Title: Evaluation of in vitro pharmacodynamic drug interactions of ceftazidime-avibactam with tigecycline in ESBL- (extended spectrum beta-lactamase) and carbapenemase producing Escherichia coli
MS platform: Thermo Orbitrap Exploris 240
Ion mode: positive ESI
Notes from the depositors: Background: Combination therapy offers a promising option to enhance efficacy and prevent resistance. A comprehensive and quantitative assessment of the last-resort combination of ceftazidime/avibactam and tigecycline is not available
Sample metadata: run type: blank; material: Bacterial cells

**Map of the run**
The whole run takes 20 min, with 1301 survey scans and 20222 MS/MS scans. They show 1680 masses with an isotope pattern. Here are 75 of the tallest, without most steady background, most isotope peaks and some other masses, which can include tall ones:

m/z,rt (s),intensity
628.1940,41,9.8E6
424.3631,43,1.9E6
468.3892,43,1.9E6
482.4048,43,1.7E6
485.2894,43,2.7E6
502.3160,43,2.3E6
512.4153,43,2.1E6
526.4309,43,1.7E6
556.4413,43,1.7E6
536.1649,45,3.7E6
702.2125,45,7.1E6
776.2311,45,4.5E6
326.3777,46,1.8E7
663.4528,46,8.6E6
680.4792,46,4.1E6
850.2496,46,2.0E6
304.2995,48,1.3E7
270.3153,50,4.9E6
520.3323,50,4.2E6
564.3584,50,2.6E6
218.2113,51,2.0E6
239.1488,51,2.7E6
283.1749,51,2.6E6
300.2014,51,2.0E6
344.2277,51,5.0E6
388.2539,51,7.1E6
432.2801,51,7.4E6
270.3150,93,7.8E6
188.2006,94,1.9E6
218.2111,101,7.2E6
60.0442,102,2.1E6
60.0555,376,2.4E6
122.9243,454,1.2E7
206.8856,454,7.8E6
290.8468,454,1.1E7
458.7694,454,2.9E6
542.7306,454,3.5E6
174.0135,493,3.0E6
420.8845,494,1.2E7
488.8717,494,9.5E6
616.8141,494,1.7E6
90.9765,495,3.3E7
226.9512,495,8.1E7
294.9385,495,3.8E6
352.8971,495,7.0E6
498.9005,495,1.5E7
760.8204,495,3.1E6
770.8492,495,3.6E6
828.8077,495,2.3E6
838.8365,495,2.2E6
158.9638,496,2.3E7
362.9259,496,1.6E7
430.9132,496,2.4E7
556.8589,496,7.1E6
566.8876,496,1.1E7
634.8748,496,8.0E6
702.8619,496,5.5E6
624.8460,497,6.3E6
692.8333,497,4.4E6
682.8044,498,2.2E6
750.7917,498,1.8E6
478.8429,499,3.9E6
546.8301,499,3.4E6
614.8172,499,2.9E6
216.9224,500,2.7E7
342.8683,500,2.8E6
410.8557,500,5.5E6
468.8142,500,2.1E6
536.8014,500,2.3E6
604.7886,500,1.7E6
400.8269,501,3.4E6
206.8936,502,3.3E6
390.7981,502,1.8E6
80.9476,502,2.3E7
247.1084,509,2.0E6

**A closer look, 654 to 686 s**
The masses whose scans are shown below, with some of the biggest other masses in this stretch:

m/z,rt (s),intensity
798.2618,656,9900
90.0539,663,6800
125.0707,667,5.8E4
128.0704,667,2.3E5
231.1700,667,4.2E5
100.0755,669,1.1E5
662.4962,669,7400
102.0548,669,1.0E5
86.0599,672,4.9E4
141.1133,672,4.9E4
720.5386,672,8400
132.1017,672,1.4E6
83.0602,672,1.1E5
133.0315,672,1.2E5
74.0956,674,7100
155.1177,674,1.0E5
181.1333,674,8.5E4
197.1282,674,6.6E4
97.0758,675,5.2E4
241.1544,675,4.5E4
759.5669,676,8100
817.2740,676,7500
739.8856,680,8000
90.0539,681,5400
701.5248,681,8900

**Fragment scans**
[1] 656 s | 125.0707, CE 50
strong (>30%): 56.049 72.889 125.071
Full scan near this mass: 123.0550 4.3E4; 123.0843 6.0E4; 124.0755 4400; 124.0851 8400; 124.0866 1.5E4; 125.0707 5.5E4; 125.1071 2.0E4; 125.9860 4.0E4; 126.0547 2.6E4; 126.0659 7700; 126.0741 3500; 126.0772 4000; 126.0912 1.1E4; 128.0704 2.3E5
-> The ion is C6H9N2O+. Another ion of the same compound would help confirm this. Estimated probability 0.95.
Annotated peaks:
  56.049 C3H6N+
  125.071 C6H9N2O+ (precursor)

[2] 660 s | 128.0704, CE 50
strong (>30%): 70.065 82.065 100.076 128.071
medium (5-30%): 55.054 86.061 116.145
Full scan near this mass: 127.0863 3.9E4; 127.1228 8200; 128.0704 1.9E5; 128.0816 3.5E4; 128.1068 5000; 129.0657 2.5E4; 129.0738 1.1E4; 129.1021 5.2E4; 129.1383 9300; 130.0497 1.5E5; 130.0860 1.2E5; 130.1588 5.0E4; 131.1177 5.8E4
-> The ion is C6H10NO2+. Estimated probability 0.99.
Annotated peaks:
  55.054 C4H7+
  70.065 C4H8N+
  82.065 C5H8N+
  86.061 C4H8NO+
  100.076 C5H10NO+
  128.071 C6H10NO2+ (precursor)
Ranked candidates for C6H9NO2 [M+H]+:
  5,6,7,7a-tetrahydro-3H-pyrrolo[1,2-c][1,3]oxazol-1-one, O=C1OCN2CCCC12, p=0.21
  something else, p=0.79

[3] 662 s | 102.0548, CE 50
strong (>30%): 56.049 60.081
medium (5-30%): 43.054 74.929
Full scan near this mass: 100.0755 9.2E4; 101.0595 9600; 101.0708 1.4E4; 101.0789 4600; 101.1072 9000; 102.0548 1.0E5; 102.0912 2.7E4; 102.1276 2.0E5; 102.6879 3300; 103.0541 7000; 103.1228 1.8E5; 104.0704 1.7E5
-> The ion is C4H8NO2+. Estimated probability 0.99. Likely class: Carboxylic acids and derivatives. May be an in-source fragment.
Annotated peaks:
  43.054 C3H7+
  56.049 C3H6N+

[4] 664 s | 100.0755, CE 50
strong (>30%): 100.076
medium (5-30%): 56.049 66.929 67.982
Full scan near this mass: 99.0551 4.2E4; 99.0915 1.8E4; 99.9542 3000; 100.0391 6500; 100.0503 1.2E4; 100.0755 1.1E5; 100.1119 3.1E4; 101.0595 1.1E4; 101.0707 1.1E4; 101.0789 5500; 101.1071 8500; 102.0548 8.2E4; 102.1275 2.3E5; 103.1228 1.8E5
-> The ion is C5H10NO+. Estimated probability 0.98.
Annotated peaks:
  56.049 C3H6N+
  100.076 C5H10NO+ (precursor)

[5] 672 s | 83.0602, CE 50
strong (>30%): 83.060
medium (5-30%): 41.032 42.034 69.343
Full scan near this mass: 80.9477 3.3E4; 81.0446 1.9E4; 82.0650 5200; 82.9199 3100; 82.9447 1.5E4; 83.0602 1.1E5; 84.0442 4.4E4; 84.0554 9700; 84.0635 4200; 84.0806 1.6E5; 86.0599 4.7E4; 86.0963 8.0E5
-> Ion formula probably C4H7N2+. May be an in-source fragment. Estimated probability 0.85.
Annotated peaks:
  42.034 C2H4N+
  83.060 C4H7N2+ (precursor)

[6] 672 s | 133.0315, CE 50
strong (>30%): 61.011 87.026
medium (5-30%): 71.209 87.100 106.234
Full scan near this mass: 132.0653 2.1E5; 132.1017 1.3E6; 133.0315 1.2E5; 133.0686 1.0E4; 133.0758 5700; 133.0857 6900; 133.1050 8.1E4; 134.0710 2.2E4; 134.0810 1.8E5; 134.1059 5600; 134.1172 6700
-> The ion is C5H9O2S+. Estimated probability 0.99.
Annotated peaks:
  61.011 C2H5S+
  87.026 C4H7S+

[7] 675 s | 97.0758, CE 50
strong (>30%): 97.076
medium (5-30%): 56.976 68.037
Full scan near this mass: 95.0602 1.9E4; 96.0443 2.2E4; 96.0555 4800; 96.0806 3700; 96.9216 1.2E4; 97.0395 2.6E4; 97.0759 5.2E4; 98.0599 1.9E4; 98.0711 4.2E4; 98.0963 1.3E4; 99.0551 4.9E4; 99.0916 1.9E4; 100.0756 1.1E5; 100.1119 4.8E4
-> The ion is C5H9N2+. Another ion of the same compound would help confirm this.

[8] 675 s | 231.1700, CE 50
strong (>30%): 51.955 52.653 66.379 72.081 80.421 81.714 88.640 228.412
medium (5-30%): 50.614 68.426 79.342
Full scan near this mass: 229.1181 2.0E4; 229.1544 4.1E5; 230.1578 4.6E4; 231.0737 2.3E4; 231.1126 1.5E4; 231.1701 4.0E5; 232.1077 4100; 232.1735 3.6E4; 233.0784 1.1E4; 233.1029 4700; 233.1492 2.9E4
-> The ion is C11H23N2O3+. This scan alone may not settle the call. Some main peaks are unassigned, so the spectrum may be mixed.

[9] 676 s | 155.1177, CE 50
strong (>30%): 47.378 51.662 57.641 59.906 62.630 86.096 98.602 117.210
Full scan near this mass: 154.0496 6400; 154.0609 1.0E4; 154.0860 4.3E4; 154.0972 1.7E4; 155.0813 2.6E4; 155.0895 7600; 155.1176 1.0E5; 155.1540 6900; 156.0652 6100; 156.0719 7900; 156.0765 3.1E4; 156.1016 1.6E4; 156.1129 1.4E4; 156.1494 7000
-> The ion is C8H15N2O+. This scan alone may not settle the call. Some main peaks are unassigned, so the spectrum may be mixed.

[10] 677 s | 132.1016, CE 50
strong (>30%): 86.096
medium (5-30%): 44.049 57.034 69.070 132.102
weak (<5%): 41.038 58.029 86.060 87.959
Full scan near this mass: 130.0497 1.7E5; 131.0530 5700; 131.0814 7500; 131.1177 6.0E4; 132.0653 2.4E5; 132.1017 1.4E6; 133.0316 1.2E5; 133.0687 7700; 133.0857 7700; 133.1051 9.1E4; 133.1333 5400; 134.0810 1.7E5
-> Likely Leucine, CC(C)CC(N)C(=O)O or a close isomer (C6H13NO2, [M+H]+). Estimated probability 0.84. Likely class: Carboxylic acids and derivatives.
Annotated peaks:
  44.049 C2H6N+
  57.034 C3H5O+
  58.029 C2H4NO+
  69.070 C5H9+
  86.096 C5H12N+
  132.102 C6H14NO2+ (precursor)

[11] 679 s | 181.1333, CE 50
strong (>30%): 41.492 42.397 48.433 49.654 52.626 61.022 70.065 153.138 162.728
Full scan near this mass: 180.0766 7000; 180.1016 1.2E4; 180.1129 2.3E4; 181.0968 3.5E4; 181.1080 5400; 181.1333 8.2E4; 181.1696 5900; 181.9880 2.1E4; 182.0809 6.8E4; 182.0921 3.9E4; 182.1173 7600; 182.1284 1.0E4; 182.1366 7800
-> Likely formula C10H16N2O ([M+H]+, ion C10H17N2O+). Some main peaks are unassigned, so the spectrum may be mixed.

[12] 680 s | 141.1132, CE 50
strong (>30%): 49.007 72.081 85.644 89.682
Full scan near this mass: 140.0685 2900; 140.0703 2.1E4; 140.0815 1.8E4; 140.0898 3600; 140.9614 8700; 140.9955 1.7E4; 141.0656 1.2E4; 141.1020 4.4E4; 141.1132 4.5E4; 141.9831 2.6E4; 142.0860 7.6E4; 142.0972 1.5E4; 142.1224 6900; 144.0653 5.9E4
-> The ion is C6H13N4+. This scan alone may not settle the call. Estimated probability 0.98. The spectrum may be mixed.
Annotated peaks:
  49.007 C4H+
  72.081 C4H10N+

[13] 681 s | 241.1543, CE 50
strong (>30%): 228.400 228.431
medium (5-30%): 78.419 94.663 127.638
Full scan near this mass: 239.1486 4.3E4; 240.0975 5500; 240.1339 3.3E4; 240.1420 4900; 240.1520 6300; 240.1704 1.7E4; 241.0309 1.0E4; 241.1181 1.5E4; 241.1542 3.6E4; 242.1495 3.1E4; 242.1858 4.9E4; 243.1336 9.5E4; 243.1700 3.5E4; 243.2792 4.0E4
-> The ion is C12H21N2O3+. This scan alone may not settle the call. Some main peaks are unassigned, so the spectrum may be mixed.

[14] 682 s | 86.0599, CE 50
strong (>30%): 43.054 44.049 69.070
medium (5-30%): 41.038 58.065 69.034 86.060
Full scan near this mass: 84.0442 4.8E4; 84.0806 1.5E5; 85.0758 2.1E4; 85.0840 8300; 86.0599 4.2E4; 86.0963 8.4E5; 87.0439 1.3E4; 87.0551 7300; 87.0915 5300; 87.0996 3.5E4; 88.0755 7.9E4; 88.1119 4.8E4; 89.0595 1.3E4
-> Likely formula C4H7NO ([M+H]+, ion C4H8NO+). Estimated probability 0.89. The spectrum may be mixed.
Annotated peaks:
  41.038 C3H5+
  43.054 C3H7+
  44.049 C2H6N+
  58.065 C3H8N+
  69.034 C4H5O+
  86.060 C4H8NO+ (precursor)
Ranked candidates for C4H7NO [M+H]+:
  pyrrolidin-3-one, O=C1CCNC1, p=0.10
  2-methylazetidin-3-one, CC1NCC1=O, p=0.03
  something else, p=0.87

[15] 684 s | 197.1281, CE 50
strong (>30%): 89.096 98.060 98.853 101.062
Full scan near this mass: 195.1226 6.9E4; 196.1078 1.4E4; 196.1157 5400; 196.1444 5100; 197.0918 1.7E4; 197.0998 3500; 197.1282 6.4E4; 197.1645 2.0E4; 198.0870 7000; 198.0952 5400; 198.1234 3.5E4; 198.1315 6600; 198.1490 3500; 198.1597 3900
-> Ion formula probably C10H17N2O2+. Estimated probability 0.90.
Annotated peaks:
  89.096 C5H13O+
  98.060 C5H8NO+

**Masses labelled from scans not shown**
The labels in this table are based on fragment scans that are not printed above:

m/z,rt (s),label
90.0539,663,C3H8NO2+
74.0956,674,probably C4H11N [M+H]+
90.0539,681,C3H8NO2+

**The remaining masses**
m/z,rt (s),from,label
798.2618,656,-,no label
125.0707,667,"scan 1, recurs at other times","probably C6H9N2O+ (perhaps background, or a peak's tail)"
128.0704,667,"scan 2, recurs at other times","C6H10NO2+ (perhaps background, or a peak's tail)"
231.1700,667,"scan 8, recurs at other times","probably C11H23N2O3+ (the spectrum may be mixed) (perhaps background, or a peak's tail)"
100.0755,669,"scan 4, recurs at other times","C5H10NO+ (perhaps background, or a peak's tail)"
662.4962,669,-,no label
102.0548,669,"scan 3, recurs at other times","C4H8NO2+ (perhaps background, or a peak's tail)"
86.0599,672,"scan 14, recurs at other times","probably C4H7NO [M+H]+ (the spectrum may be mixed) (perhaps background, or a peak's tail)"
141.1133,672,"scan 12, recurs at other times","probably C6H13N4+ (the spectrum may be mixed) (perhaps background, or a peak's tail)"
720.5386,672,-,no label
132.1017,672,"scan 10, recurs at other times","likely Leucine or an isomer, C6H13NO2 [M+H]+ (perhaps background, or a peak's tail)"
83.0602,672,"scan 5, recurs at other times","tentatively C4H7N2+ (perhaps background, or a peak's tail)"
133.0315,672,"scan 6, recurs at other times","C5H9O2S+ (perhaps background, or a peak's tail)"
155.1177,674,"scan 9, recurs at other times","probably C8H15N2O+ (the spectrum may be mixed) (perhaps background, or a peak's tail)"
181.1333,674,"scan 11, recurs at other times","probably C10H16N2O [M+H]+ (the spectrum may be mixed) (perhaps background, or a peak's tail)"
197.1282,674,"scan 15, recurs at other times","tentatively C10H17N2O2+ (perhaps background, or a peak's tail)"
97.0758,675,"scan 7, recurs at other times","probably C5H9N2+ (perhaps background, or a peak's tail)"
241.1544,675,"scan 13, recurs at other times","probably C12H21N2O3+ (the spectrum may be mixed) (perhaps background, or a peak's tail)"
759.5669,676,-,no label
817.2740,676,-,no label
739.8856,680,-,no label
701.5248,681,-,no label